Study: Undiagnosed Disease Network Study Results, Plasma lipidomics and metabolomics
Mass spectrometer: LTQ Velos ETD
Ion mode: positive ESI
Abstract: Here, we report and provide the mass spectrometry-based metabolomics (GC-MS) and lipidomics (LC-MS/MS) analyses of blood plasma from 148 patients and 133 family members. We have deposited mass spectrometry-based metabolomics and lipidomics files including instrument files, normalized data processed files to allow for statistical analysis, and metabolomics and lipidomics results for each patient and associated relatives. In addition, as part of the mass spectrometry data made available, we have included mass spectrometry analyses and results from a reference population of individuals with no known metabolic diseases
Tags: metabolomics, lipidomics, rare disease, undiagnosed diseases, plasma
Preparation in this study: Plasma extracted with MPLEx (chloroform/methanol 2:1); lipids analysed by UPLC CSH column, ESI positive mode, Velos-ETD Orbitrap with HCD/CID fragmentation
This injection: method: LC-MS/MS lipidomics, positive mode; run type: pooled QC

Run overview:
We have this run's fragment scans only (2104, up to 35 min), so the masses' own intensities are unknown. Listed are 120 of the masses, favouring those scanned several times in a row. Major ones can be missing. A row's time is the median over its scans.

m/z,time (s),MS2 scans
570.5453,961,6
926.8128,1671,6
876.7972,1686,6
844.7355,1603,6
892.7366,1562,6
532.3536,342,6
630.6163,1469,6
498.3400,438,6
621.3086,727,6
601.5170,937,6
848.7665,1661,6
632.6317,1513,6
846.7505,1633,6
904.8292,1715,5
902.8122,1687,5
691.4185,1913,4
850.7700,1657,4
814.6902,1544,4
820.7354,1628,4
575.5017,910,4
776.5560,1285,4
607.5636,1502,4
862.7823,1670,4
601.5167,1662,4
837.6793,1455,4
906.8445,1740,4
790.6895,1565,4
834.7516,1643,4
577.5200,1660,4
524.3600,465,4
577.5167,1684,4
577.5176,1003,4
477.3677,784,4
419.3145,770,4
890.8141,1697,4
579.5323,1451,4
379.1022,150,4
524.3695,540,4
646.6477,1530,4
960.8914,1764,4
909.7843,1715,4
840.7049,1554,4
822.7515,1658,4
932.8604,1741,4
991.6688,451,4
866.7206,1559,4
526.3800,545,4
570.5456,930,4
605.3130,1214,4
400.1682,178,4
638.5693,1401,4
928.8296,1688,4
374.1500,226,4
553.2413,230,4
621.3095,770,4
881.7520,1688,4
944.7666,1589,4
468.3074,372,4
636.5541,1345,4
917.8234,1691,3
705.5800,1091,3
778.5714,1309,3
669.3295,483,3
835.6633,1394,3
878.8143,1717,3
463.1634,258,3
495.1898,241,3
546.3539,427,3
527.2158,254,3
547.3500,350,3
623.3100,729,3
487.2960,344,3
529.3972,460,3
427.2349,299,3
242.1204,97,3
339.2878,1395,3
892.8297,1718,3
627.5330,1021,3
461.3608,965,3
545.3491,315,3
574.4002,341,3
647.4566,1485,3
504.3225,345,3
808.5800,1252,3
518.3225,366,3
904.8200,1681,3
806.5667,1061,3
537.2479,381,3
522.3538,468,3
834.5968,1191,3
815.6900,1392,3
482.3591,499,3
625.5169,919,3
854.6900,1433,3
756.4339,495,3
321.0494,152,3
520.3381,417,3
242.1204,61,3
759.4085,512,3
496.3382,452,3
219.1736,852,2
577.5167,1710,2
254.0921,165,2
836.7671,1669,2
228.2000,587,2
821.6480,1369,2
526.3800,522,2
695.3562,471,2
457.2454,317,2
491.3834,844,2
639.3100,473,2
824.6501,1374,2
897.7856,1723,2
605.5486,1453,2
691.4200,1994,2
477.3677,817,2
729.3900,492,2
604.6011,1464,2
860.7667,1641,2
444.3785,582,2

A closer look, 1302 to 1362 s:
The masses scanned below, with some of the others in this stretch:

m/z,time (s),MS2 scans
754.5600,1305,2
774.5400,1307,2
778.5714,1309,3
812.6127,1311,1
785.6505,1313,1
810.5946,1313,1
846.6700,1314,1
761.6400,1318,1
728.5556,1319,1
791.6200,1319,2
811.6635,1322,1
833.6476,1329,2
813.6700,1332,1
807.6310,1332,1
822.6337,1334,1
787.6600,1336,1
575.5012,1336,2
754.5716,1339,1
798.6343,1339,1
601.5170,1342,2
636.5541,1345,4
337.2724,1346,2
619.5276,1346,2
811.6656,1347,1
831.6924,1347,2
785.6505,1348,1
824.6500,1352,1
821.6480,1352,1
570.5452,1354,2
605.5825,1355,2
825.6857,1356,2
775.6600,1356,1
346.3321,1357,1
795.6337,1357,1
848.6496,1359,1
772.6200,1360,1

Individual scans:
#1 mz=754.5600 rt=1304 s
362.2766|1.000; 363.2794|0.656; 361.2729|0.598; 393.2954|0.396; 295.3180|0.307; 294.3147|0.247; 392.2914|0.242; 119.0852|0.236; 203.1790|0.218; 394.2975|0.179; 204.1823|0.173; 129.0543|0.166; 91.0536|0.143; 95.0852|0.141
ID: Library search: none. Formula: undetermined. Fragments with one fitting formula: 129.0543 C6H9O3+, 119.0852 C9H11+, 95.0852 C7H11+, 91.0536 C7H7+.

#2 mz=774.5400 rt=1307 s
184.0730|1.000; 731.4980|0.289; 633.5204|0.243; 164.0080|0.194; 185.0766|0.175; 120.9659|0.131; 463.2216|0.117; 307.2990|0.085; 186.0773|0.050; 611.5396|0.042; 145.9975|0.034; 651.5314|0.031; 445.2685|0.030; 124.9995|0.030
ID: Ion formula probably C43H78NNaO7P+. Confidence 0.74. Class: Glycerophospholipids. A better scan would help confirm this.
Fragment ions:
m/z 164.0080 C2H8NNaO4P+
m/z 307.2990 C21H39O+
m/z 463.2216 C23H37NaO6P+
m/z 611.5396 C41H71O3+
m/z 731.4980 C41H73NaO7P+ loss of C2H5N

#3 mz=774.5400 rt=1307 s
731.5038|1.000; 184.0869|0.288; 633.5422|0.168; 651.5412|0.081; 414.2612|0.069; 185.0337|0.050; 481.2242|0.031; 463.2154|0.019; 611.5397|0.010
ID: Ion formula probably C43H78NNaO7P+. A better scan would help confirm this.

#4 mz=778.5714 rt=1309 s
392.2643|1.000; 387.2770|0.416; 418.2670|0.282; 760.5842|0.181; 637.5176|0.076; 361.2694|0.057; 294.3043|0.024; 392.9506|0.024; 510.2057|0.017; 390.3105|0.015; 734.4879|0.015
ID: The ion is C45H81NO7P+. A better scan would help confirm this.

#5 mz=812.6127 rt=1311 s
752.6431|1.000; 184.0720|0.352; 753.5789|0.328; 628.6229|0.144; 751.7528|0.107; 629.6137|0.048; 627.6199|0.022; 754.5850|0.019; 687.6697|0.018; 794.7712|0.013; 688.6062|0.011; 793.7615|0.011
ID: The ion is C46H87NO8P+.

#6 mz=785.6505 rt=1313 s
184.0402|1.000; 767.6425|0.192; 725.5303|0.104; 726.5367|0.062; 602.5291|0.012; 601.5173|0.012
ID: A weak lead: SM 40:2;O2, C45H89N2O6P, [M+H]+. A better scan would help confirm this. Confidence 0.69.
Fragment ions:
m/z 767.6425 C45H88N2O5P+ loss of H2O

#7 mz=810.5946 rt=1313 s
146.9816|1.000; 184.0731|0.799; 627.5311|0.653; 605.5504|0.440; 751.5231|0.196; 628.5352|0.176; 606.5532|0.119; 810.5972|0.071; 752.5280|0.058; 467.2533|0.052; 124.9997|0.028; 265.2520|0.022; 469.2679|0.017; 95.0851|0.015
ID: The ion is C44H86NNaO8P+. A better scan would help confirm this. Confidence 0.92.
Fragment ions:
m/z 146.9816 C2H5NaO4P+
m/z 467.2533 C23H41NaO6P+
m/z 605.5504 C39H73O4+
m/z 751.5231 C41H77NaO8P+ loss of C3H9N
m/z 810.5972 precursor

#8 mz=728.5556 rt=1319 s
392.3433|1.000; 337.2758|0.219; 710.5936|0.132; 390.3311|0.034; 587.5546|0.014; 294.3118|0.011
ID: Ion formula probably C41H79NO7P+. Confidence 0.85. Class: Glycerophospholipids.
Fragment ions:
m/z 337.2758 C24H35N+•

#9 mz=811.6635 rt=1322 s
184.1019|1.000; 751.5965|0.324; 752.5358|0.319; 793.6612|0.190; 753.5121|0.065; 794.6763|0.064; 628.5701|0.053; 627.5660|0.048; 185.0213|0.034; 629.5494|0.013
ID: Ion formula probably C47H92N2O6P+. A better scan would help confirm this.

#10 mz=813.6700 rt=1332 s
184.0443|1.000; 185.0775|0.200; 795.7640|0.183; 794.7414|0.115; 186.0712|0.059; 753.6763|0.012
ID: Ion formula probably C47H92N2O6P+. What was isolated is the M+2 isotope of that ion.

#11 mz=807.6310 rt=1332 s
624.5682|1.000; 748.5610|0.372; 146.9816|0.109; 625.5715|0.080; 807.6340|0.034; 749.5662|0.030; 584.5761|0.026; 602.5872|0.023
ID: A weak lead: SM 40:2;O2, C45H89N2O6P, [M+Na]+. Confidence 0.51.
Fragment ions:
m/z 146.9816 C2H5NaO4P+
m/z 748.5610 C42H80NNaO6P+ loss of C3H9N
m/z 807.6340 precursor

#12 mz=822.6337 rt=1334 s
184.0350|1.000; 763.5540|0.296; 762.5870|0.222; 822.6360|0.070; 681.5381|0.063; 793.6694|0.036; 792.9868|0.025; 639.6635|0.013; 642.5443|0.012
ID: Ion formula probably C48H89NO7P+. A better scan would help confirm this.

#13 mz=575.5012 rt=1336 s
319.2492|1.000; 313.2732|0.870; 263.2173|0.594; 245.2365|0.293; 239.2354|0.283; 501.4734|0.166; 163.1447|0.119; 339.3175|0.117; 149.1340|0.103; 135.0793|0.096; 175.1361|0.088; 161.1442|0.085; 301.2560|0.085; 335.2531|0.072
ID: The ion is C37H67O4+. A better scan would help confirm this.

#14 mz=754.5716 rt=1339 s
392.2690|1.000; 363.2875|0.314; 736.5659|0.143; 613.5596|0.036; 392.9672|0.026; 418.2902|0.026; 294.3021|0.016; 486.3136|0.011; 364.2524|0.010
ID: Ion formula probably C43H81NO7P+. Confidence 0.74.
Fragment ions:
m/z 363.2875 C23H39O3+

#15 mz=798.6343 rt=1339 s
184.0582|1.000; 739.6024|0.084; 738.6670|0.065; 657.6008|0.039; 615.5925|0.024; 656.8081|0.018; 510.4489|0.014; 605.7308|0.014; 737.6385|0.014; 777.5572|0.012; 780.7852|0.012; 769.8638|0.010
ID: The ion is C46H89NO7P+. A better scan would help confirm this.

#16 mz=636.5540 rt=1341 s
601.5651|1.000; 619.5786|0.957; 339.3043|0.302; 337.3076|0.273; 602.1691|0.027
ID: Likely inorganic or metal-containing ion. Confidence 0.80.

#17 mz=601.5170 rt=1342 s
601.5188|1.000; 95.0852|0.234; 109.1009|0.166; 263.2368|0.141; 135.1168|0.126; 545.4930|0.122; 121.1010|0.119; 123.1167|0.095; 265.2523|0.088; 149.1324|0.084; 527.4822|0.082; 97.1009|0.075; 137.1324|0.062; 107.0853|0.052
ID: Ion formula probably C39H69O4+. Confidence 0.85.
Fragment ions:
m/z 95.0852 C7H11+
m/z 97.1009 C7H13+
m/z 107.0853 C8H11+
m/z 109.1009 C8H13+
m/z 121.1010 C9H13+
m/z 123.1167 C9H15+
m/z 135.1168 C10H15+
m/z 137.1324 C10H17+
m/z 149.1324 C11H17+
m/z 263.2368 C18H31O+
m/z 265.2523 C18H33O+
m/z 527.4822 C36H63O2+ loss of C3H6O2
m/z 545.4930 C36H65O3+ loss of C3H4O
m/z 601.5188 precursor

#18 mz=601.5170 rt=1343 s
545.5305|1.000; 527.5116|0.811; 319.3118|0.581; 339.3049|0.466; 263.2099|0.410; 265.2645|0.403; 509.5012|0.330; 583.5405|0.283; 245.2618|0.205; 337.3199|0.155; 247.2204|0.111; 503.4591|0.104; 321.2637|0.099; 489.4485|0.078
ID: Ion formula probably C39H69O4+. A better scan would help confirm this.

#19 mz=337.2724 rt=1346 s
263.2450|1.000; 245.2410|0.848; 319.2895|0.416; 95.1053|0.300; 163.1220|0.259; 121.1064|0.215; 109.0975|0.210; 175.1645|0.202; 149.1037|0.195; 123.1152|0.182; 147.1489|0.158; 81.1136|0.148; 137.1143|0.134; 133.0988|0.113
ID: Ion formula probably C21H37O3+. Much of the strong signal is not assigned to this ion.

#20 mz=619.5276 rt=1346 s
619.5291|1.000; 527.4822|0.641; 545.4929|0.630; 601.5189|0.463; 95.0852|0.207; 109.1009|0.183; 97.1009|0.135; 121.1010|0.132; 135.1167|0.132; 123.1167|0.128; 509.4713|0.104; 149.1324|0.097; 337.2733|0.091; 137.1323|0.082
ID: C39H71O5+; most likely C39H70O5 as [M+H]+. No structure assigned. Confidence 0.85.
Fragment ions:
m/z 95.0852 C7H11+
m/z 97.1009 C7H13+
m/z 109.1009 C8H13+
m/z 121.1010 C9H13+
m/z 123.1167 C9H15+
m/z 135.1167 C10H15+
m/z 137.1323 C10H17+
m/z 149.1324 C11H17+
m/z 337.2733 C21H37O3+
m/z 509.4713 C36H61O+
m/z 527.4822 C36H63O2+ loss of C3H8O3
m/z 545.4929 C36H65O3+ loss of C3H6O2
m/z 601.5189 C39H69O4+ loss of H2O
m/z 619.5291 precursor

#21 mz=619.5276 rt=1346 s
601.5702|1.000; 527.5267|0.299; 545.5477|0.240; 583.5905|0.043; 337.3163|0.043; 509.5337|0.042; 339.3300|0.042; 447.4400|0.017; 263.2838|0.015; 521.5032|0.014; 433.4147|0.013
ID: Ion formula probably C39H71O5+. A better scan would help confirm this. Much of the strong signal is not assigned to this ion.

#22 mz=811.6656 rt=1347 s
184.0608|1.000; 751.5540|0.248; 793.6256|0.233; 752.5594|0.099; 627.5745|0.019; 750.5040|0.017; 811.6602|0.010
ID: Ion formula probably C47H92N2O6P+. A better scan would help confirm this.

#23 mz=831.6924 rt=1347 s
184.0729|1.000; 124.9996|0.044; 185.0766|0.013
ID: C47H96N2O7P+; most likely C47H95N2O7P as [M+H]+. No structure assigned. Confidence 0.85.
Fragment ions:
m/z 124.9996 C2H6O4P+
m/z 184.0729 C5H15NO4P+

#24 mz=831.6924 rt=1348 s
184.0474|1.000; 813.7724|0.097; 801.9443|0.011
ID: Probably SM 42:1;O3, C47H95N2O7P, as [M+H]+. A better scan would help confirm this. Confidence 0.73.
Fragment ions:
m/z 184.0474 C7H8N2O4+•

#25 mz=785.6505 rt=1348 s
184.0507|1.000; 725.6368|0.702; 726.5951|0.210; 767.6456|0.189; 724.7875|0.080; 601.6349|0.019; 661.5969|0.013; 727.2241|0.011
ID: Probably SM 40:2;O2, C45H89N2O6P, as [M+H]+.

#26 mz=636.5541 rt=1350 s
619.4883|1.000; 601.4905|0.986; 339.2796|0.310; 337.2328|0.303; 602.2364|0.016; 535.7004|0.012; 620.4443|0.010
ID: Elutes with scan 20, and together they fit one molecule, C39H70O5, as [M+H]+ there and [M+NH4]+ here. That would make the ion C39H74NO5+.

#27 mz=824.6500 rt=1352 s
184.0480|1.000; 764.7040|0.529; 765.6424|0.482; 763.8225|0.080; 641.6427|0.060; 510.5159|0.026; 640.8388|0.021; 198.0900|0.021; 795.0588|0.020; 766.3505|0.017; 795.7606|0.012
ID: Ion formula probably C48H91NO7P+. A better scan would help confirm this.

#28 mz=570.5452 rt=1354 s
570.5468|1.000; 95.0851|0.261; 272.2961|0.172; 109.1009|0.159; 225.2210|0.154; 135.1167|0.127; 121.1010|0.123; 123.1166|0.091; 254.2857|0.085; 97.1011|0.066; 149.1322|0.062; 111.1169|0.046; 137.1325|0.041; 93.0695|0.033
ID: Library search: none. Formula: undetermined. Fragments with one fitting formula: 149.1322 C11H17+, 137.1325 C10H17+, 135.1167 C10H15+, 123.1166 C9H15+, 121.1010 C9H13+, 111.1169 C8H15+, 109.1009 C8H13+, 97.1011 C7H13+, 95.0851 C7H11+, 93.0695 C7H9+.

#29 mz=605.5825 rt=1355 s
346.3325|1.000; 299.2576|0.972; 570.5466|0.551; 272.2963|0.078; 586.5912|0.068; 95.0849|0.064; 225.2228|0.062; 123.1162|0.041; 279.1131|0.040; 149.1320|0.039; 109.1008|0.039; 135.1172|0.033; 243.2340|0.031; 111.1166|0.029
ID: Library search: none. Formula: undetermined. Neutral losses: H2O + NH3 to 570.5466. Fragments with one fitting formula: 95.0849 C7H11+.

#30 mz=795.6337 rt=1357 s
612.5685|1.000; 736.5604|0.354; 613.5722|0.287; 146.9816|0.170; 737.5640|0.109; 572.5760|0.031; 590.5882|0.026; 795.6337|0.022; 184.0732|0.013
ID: C44H89N2NaO6P+; most likely C44H89N2O6P as [M+Na]+. No structure assigned. Confidence 0.78. Class: Sphingolipids.
Fragment ions:
m/z 146.9816 C2H5NaO4P+
m/z 736.5604 C41H80NNaO6P+ loss of C3H9N
m/z 795.6337 precursor

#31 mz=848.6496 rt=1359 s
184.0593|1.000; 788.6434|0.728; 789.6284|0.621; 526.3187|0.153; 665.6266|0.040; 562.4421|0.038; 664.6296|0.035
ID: Lipid PC O-42:6 (C50H90NO7P, [M+H]+); chains and positions are not fixed. A better scan would help confirm this. Confidence 0.92.
Fragment ions:
m/z 184.0593 C8H10NO4+
m/z 788.6434 C49H89O5P+•

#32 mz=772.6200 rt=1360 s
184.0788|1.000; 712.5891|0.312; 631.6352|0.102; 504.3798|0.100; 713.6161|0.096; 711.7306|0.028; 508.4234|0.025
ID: Ion formula probably C44H87NO7P+. A better scan would help confirm this. Much of the strong signal is not assigned to this ion.

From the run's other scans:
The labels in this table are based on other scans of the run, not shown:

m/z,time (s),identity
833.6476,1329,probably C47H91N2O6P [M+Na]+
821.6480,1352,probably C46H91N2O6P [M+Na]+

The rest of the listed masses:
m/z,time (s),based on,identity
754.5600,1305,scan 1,unknown
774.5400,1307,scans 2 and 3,tentatively C43H78NNaO7P+
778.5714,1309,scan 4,probably C45H81NO7P+
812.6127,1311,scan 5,probably C46H87NO8P+
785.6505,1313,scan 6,"tentatively SM 40:2;O2, C45H89N2O6P [M+H]+"
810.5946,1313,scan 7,probably C44H86NNaO8P+
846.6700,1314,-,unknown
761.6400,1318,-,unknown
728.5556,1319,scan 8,tentatively C41H79NO7P+
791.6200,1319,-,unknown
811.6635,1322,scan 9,tentatively C47H92N2O6P+
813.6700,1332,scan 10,perhaps an isotope peak of C47H92N2O6P+
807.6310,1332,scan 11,"tentatively SM 40:2;O2, C45H89N2O6P [M+Na]+"
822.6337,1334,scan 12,tentatively C48H89NO7P+
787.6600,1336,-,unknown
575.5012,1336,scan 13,probably C37H67O4+
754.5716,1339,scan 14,tentatively C43H81NO7P+
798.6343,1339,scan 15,probably C46H89NO7P+
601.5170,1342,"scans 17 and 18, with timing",probably [M+H-H2O]+ of the molecule that gives 619.5276 (C39H70O5)
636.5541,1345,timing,probably [M+NH4]+ of the molecule that gives 619.5276 (C39H70O5)
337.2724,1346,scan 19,tentatively C21H37O3+ (the spectrum may be mixed)
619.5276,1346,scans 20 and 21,probably C39H70O5 [M+H]+
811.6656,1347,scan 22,tentatively C47H92N2O6P+
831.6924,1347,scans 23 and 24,"likely SM 42:1;O3, C47H95N2O7P [M+H]+"
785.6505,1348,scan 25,"likely SM 40:2;O2, C45H89N2O6P [M+H]+"
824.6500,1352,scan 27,tentatively C48H91NO7P+
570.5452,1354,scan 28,unknown
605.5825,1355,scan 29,unknown
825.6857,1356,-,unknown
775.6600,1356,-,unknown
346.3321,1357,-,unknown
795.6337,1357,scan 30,probably C44H89N2O6P [M+Na]+
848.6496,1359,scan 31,"likely PC O-42:6, C50H90NO7P [M+H]+"
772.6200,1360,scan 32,tentatively C44H87NO7P+ (the spectrum may be mixed)

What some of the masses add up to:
- At 1346 s, 3 masses probably come from one molecule, C39H70O5: 619.5276 [M+H]+, 636.5541 [M+NH4]+ and 601.5170 [M+H-H2O]+.